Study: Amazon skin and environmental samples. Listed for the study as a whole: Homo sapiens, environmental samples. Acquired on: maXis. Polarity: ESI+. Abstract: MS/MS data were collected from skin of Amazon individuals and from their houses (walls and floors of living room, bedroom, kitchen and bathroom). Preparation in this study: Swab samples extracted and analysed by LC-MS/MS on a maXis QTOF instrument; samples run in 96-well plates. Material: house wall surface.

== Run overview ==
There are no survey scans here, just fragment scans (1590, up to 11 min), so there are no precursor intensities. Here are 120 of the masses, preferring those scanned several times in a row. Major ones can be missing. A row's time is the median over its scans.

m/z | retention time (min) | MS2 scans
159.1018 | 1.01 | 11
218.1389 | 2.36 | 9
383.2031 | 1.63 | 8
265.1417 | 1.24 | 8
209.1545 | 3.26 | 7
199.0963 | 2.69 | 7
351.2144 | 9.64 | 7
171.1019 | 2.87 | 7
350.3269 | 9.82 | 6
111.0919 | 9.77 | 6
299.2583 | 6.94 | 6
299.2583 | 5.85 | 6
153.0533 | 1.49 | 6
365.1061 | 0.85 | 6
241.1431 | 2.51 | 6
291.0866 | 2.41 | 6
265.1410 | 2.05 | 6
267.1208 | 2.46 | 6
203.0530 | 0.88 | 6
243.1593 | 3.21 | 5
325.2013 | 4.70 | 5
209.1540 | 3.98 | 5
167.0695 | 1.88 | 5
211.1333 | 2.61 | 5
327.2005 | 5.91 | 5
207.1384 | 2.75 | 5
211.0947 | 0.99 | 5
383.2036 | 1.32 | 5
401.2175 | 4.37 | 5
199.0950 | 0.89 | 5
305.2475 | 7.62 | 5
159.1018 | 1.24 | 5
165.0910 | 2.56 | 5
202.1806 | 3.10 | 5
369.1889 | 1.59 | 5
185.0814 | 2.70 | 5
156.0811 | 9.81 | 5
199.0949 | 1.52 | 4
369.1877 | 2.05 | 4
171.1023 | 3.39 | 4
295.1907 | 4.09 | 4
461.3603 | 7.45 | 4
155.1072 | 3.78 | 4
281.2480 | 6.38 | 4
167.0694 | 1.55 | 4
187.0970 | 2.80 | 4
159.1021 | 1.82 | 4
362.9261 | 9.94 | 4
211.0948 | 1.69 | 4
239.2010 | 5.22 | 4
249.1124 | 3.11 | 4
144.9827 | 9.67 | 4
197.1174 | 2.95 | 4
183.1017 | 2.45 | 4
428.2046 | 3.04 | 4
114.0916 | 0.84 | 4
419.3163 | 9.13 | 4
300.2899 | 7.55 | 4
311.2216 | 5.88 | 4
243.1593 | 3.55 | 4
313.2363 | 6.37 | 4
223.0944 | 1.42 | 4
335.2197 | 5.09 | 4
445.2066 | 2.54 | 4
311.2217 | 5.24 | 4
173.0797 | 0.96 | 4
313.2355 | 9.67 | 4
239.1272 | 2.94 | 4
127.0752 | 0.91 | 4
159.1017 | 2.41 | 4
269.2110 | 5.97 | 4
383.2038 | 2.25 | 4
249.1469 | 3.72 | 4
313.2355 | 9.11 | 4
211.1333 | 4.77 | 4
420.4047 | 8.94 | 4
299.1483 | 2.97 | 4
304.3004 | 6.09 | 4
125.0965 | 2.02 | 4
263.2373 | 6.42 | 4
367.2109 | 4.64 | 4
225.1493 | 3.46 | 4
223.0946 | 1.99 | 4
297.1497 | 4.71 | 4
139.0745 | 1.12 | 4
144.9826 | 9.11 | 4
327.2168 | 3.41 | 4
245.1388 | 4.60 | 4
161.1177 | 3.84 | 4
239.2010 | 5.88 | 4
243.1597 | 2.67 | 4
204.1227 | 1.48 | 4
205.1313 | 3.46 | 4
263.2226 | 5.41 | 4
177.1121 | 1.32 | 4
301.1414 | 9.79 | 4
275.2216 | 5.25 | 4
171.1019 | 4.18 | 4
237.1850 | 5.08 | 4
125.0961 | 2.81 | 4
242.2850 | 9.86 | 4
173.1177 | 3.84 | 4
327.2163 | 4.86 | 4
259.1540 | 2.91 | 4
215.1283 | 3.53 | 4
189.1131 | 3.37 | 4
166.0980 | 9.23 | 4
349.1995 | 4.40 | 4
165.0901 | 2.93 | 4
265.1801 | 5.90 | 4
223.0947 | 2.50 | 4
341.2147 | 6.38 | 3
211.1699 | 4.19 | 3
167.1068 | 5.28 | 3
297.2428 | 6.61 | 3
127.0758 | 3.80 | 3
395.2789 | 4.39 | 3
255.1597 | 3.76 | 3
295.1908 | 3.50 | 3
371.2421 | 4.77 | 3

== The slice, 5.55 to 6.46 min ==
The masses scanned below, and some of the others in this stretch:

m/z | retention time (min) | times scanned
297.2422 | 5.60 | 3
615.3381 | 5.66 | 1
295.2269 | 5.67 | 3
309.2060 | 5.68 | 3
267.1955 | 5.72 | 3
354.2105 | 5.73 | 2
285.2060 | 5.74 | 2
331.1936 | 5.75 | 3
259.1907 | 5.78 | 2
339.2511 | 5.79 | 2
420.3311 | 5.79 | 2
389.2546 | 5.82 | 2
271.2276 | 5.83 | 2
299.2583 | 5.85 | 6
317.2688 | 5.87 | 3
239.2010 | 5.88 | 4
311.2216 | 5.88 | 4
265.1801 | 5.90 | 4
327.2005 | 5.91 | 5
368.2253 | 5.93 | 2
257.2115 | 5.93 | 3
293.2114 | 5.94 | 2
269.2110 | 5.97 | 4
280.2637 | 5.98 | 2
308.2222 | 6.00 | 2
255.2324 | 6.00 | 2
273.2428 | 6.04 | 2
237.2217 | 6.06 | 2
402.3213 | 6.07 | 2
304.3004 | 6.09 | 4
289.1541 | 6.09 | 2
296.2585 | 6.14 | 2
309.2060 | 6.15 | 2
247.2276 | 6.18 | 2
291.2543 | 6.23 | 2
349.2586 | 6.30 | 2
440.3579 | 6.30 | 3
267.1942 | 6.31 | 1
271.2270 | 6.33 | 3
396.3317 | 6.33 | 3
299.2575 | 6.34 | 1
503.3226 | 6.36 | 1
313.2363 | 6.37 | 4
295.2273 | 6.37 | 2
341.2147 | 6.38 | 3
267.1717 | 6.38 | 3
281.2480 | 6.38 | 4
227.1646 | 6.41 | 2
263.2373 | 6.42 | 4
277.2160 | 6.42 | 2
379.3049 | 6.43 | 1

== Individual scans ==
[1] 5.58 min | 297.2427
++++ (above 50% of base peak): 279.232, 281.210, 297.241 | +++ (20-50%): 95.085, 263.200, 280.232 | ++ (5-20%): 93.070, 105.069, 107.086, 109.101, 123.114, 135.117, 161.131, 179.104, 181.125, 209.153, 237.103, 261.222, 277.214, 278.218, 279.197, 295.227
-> Ion formula C18H33O3+; adduct and structure open. Confidence 0.99.
Fragment ions: 297.241 C18H33O3+ precursor; 281.210 C17H29O3+ loss of CH4; 279.232 C18H31O2+ loss of H2O; 263.200 C17H27O2+; 261.222 C18H29O+ loss of 2 H2O; 209.153 C13H21O2+ loss of C5H12O; 135.117 C10H15+; 109.101 C8H13+; 107.086 C8H11+; 95.085 C7H11+; 93.070 C7H9+

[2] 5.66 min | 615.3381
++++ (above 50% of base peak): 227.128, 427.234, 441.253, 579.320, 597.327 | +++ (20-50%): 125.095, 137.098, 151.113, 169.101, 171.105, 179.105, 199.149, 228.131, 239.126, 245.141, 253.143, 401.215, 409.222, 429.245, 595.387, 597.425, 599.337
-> Neutral losses: H2O to 597.327. Small ions: 169.101 C13H13+, 151.113 C10H15O+. Formula: undetermined. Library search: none.

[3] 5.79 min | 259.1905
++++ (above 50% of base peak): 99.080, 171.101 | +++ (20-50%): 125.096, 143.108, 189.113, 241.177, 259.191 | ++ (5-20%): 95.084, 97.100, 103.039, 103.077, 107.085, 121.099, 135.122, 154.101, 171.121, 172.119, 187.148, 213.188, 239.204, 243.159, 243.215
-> Likely formula C14H26O4 ([M+H]+, ion C14H27O4+). Confidence 0.77.
Fragment ions: 259.191 C14H27O4+ precursor; 243.159 C13H23O4+ loss of CH4; 189.113 C9H17O4+ loss of C5H10; 187.148 C14H19+; 171.101 C9H15O3+ loss of C5H12O; 143.108 C8H15O2+; 125.096 C8H13O+; 107.085 C8H11+; 103.039 C4H7O3+; 99.080 C6H11O+; 97.100 C7H13+

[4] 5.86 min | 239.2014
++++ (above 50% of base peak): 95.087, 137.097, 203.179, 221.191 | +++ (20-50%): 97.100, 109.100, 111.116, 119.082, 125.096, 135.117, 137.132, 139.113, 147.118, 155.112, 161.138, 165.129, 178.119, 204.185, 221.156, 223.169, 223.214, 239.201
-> Ion formula C15H27O2+; adduct and structure open. Confidence 1.00.
Possible structures for C15H26O2 [M+H]+ (probability): 1beta,6alpha-dihydroxy-4(14)-eudesmene, C=C1CCC(O)C2(C)CCC(C(C)C)C(O)C12 (0.14); Alismoxide, CC(C)C1=CC2C(CCC2(C)O)C(C)(O)CC1 (0.12); Bisabolol oxide B, CC1=CCC(C2(C)CCC(C(C)(C)O)O2)CC1 (0.05); Oplopanone, CC(=O)C1CCC2C1C(C(C)C)CCC2(C)O (0.03); not listed (0.66)
Fragment ions: 239.201 C15H27O2+ precursor; 223.169 C14H23O2+ loss of CH4; 221.191 C15H25O+ loss of H2O; 203.179 C15H23+ loss of 2 H2O; 139.113 C9H15O+; 137.132 C10H17+; 137.097 C9H13O+; 135.117 C10H15+; 125.096 C8H13O+; 111.116 C8H15+; 109.100 C8H13+; 97.100 C7H13+

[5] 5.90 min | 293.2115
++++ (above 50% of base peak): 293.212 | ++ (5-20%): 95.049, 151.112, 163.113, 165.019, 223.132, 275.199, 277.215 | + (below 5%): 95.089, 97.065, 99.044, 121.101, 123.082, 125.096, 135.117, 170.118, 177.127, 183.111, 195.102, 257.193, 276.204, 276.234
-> Ion formula C18H29O3+; adduct and structure open. Confidence 0.99.
Fragment ions: 293.212 C18H29O3+ precursor; 275.199 C18H27O2+ loss of H2O; 223.132 C13H19O3+ loss of C5H10; 195.102 C11H15O3+ loss of C7H14; 177.127 C12H17O+; 163.113 C11H15O+; 151.112 C10H15O+; 135.117 C10H15+; 125.096 C8H13O+; 121.101 C9H13+; 99.044 C5H7O2+; 97.065 C6H9O+; 95.049 C6H7O+

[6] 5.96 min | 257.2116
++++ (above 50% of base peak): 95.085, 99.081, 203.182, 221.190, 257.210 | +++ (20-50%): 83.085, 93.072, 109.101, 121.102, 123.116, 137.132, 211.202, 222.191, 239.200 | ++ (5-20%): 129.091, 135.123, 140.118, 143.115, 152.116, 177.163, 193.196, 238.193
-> Ion formula C15H29O3+; adduct and structure open. Confidence 0.99.
Fragment ions: 257.210 C15H29O3+ precursor; 239.200 C15H27O2+ loss of H2O; 221.190 C15H25O+ loss of 2 H2O; 193.196 C14H25+ loss of CH2O2 + H2O; 177.163 C13H21+; 137.132 C10H17+; 129.091 C7H13O2+; 123.116 C9H15+; 121.102 C9H13+; 109.101 C8H13+; 99.081 C6H11O+; 95.085 C7H11+; 83.085 C6H11+

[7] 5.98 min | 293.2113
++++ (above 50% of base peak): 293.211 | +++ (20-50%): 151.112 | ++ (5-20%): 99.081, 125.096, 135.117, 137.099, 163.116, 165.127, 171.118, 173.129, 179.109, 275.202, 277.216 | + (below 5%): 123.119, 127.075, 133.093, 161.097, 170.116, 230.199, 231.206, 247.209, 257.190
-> Ion formula C18H29O3+; adduct and structure open. Confidence 0.99.
Possible structures for C18H28O3 [M+H]+ (probability): 12,13(S)-EOTrE, CCC=CCC1OC1=CC=CCCCCCCCC(=O)O (0.13); not listed (0.87)
Fragment ions: 293.211 C18H29O3+ precursor; 275.202 C18H27O2+ loss of H2O; 257.190 C18H25O+ loss of 2 H2O; 165.127 C11H17O+; 151.112 C10H15O+; 135.117 C10H15+; 127.075 C7H11O2+; 125.096 C8H13O+; 99.081 C6H11O+

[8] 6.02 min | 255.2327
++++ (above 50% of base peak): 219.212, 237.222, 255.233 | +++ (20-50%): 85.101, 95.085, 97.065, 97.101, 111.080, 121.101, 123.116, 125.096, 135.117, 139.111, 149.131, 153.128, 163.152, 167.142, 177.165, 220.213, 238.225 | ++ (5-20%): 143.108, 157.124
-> Ion formula C16H31O2+; adduct and structure open. Confidence 1.00.
Fragment ions: 255.233 C16H31O2+ precursor; 237.222 C16H29O+ loss of H2O; 219.212 C16H27+ loss of 2 H2O; 167.142 C11H19O+ loss of C5H12O; 153.128 C10H17O+; 139.111 C9H15O+; 135.117 C10H15+; 125.096 C8H13O+; 121.101 C9H13+; 111.080 C7H11O+; 97.101 C7H13+; 97.065 C6H9O+; 95.085 C7H11+; 85.101 C6H13+

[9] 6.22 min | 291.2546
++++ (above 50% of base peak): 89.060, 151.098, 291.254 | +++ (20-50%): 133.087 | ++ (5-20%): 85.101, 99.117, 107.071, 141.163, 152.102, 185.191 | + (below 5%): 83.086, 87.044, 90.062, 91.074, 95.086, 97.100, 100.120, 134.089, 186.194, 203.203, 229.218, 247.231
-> Likely formula C16H34O4 ([M+H]+, ion C16H35O4+). Confidence 0.96. Class: Organooxygen compounds.
Fragment ions: 291.254 C16H35O4+ precursor; 229.218 C14H29O2+ loss of C2H6O2; 185.191 C12H25O+; 151.098 C6H15O4+; 141.163 C10H21+; 107.071 C4H11O3+; 99.117 C7H15+; 85.101 C6H13+

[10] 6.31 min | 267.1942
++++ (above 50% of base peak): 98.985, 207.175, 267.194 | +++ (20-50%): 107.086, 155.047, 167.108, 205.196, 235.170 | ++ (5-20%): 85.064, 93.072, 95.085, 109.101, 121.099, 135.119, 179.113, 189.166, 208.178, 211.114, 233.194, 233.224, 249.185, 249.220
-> Small ions: 109.101 C8H13+, 95.085 C7H11+. Formula: undetermined. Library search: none.

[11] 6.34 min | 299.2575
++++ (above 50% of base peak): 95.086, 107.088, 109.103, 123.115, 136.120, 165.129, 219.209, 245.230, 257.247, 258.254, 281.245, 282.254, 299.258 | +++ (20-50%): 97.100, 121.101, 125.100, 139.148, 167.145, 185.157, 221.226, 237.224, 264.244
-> Ion formula C18H35O3+; adduct and structure open. Possibly formed in the source.

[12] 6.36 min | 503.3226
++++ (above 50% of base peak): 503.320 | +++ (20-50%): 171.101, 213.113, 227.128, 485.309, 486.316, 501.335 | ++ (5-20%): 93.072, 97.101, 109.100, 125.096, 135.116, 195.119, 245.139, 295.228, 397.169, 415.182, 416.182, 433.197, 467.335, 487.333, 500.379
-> Formula candidates: C26H47O9+ 0.86. If right, neutral C26H46O9, [M+H]+. If C26H47O9+: assigned ions: 485.309 C26H45O8+, 295.228 C18H31O3+, 245.139 C12H21O5+, 227.128 C12H19O4+, 213.113 C11H17O4+, 171.101 C9H15O3+, 135.116 C10H15+, 125.096 C8H13O+, 97.101 C7H13+. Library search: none.

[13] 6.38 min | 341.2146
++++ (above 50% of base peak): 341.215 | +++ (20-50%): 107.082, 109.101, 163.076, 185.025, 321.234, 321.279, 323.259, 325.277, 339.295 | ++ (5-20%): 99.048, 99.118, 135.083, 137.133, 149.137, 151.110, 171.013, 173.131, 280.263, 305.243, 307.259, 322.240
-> Small ions: 137.133 C10H17+, 109.101 C8H13+, 99.118 C7H15+. Formula: undetermined. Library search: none.

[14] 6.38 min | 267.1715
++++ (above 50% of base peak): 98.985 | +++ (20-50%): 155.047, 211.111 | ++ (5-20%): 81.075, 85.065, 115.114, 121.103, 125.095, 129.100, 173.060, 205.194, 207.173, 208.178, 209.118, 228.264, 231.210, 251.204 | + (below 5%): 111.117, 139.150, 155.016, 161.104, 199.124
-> Tentatively Tributyl phosphate, CCCCOP(=O)(OCCCC)OCCCC (C12H27O4P, [M+H]+). Confidence 0.56. Class: Organic phosphoric acids and derivatives.
Possible structures for C12H27O4P [M+H]+ (probability): Tributyl phosphate, CCCCOP(=O)(OCCCC)OCCCC (0.56); Triisobutyl phosphate, CC(C)COP(=O)(OCC(C)C)OCC(C)C (0.05); not listed (0.39)
Fragment ions: 211.111 C8H20O4P+ loss of C4H8; 155.047 C4H12O4P+; 111.117 C8H15+; 98.985 H4O4P+; 85.065 C5H9O+

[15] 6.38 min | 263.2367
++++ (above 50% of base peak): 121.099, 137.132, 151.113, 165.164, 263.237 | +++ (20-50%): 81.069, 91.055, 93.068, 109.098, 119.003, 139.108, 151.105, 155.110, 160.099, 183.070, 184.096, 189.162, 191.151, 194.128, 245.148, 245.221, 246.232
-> Ion formula C18H31O+; adduct and structure open. Some main peaks are unassigned, so the spectrum may be mixed.

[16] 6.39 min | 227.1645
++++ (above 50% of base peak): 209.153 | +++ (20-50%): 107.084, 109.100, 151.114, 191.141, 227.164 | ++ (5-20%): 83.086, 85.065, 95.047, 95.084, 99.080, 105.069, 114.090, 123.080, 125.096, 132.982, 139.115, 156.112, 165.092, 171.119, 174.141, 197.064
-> Ion formula C13H23O3+; adduct and structure open. A better scan would help confirm this.

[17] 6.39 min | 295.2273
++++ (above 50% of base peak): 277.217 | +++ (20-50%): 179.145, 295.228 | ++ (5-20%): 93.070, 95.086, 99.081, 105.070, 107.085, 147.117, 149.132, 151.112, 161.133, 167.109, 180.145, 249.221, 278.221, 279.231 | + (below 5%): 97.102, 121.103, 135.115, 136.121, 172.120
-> Ion formula C18H31O3+; adduct and structure open. Confidence 1.00.
Fragment ions: 295.228 C18H31O3+ precursor; 277.217 C18H29O2+ loss of H2O; 249.221 C17H29O+ loss of CH2O2; 161.133 C12H17+; 151.112 C10H15O+; 149.132 C11H17+; 147.117 C11H15+; 107.085 C8H11+; 105.070 C8H9+; 99.081 C6H11O+; 97.102 C7H13+; 95.086 C7H11+; 93.070 C7H9+

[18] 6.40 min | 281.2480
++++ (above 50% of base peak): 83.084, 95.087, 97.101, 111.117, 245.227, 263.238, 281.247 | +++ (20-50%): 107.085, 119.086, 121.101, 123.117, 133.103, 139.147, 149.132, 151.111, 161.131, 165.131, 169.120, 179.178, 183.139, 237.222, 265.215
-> Ion formula C18H33O2+; adduct and structure open. Confidence 1.00. Class: Fatty Acyls.
Fragment ions: 281.247 C18H33O2+ precursor; 265.215 C17H29O2+ loss of CH4; 263.238 C18H31O+ loss of H2O; 245.227 C18H29+ loss of 2 H2O; 237.222 C16H29O+ loss of C2H4O; 183.139 C11H19O2+ loss of C7H14; 151.111 C10H15O+; 149.132 C11H17+; 139.147 C10H19+; 123.117 C9H15+; 121.101 C9H13+; 119.086 C9H11+; 111.117 C8H15+; 107.085 C8H11+; 97.101 C7H13+

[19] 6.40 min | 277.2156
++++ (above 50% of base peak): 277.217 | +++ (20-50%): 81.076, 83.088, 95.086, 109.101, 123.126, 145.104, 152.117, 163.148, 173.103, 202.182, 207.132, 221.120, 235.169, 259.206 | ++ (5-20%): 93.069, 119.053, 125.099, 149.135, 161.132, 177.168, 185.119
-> Ion formula probably C18H29O2+. Some main peaks are unassigned, so the spectrum may be mixed.

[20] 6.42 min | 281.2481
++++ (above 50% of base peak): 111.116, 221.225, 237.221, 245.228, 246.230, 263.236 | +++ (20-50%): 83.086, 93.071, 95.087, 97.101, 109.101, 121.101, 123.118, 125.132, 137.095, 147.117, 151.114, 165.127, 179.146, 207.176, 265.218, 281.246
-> Ion formula C18H33O2+; adduct and structure open. Confidence 1.00.
Fragment ions: 281.246 C18H33O2+ precursor; 263.236 C18H31O+ loss of H2O; 237.221 C16H29O+ loss of C2H4O; 221.225 C16H29+ loss of C2H4O2; 165.127 C11H17O+; 147.117 C11H15+; 125.132 C9H17+; 123.118 C9H15+; 121.101 C9H13+; 111.116 C8H15+; 109.101 C8H13+; 97.101 C7H13+; 93.071 C7H9+; 83.086 C6H11+

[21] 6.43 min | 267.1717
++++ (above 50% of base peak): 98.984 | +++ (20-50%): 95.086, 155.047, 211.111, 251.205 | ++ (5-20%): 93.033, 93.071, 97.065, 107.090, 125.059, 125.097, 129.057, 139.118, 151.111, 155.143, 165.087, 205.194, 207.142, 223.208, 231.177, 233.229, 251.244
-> Ion formula C12H28O4P+; adduct and structure open. Confidence 0.99.
Possible structures for C12H27O4P [M+H]+ (probability): Tributyl phosphate, CCCCOP(=O)(OCCCC)OCCCC (0.24); Triisobutyl phosphate, CC(C)COP(=O)(OCC(C)C)OCC(C)C (0.05); not listed (0.71)
Fragment ions: 155.143 C10H19O+; 155.047 C4H12O4P+; 151.111 C10H15O+; 125.097 C8H13O+; 98.984 H4O4P+; 97.065 C6H9O+; 95.086 C7H11+; 93.033 C6H5O+

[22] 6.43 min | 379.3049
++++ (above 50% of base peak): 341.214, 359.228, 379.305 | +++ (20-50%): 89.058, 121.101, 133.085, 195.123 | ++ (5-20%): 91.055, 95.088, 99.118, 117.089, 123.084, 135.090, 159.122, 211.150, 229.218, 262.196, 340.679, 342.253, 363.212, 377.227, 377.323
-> Ion formula probably C20H43O6+. A better scan would help confirm this. Some main peaks are unassigned, so the spectrum may be mixed.

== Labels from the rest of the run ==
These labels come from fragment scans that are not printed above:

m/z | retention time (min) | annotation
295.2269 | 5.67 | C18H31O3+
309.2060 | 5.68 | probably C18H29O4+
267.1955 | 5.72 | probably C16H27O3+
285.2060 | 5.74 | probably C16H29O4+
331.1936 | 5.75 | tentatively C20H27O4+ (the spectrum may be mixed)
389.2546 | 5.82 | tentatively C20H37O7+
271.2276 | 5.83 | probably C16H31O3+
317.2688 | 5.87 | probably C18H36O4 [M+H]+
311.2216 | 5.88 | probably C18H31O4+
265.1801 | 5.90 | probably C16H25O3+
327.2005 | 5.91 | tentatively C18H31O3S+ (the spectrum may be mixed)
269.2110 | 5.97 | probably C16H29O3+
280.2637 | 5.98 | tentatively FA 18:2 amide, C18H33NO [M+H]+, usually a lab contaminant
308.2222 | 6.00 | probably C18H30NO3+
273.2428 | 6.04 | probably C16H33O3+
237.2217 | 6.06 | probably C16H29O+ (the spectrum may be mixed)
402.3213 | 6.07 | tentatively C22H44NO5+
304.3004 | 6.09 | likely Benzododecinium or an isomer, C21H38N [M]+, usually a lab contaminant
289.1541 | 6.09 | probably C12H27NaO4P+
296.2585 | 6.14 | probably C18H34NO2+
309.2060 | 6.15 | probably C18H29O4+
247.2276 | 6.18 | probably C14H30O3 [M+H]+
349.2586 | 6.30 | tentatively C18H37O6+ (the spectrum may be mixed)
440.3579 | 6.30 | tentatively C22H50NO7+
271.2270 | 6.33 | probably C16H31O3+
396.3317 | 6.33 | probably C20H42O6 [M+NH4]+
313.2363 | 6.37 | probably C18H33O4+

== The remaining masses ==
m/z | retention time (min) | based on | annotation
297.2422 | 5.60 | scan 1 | C18H33O3+
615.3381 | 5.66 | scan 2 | not assigned
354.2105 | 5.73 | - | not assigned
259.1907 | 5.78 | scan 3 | probably C14H26O4 [M+H]+
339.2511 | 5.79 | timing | probably [M+Na]+ of the molecule that gives 317.2688 (C18H36O4)
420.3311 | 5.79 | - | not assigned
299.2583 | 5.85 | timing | probably [M+H-H2O]+ of the molecule that gives 317.2688 (C18H36O4)
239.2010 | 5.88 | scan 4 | C15H27O2+
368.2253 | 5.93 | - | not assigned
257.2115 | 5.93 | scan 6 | C15H29O3+
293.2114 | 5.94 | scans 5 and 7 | C18H29O3+
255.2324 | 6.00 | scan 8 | C16H31O2+
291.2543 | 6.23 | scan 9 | probably C16H34O4 [M+H]+
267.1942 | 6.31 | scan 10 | not assigned
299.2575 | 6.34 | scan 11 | probably C18H35O3+
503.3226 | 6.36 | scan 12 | not assigned
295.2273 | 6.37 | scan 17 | C18H31O3+
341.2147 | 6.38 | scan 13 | not assigned
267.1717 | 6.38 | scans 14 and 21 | tentatively Tributyl phosphate, C12H27O4P [M+H]+, usually a lab contaminant
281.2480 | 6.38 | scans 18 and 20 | C18H33O2+
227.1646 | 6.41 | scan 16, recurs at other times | probably C13H23O3+ (perhaps background, or a peak's tail)
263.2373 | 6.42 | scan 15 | probably C18H31O+ (the spectrum may be mixed)
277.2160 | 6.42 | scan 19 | tentatively C18H29O2+ (the spectrum may be mixed)
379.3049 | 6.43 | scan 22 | tentatively C20H43O6+ (the spectrum may be mixed)

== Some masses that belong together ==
- At 5.87 min, 3 masses probably come from one molecule, C18H36O4: 317.2688 [M+H]+, 339.2511 [M+Na]+ and 299.2583 [M+H-H2O]+.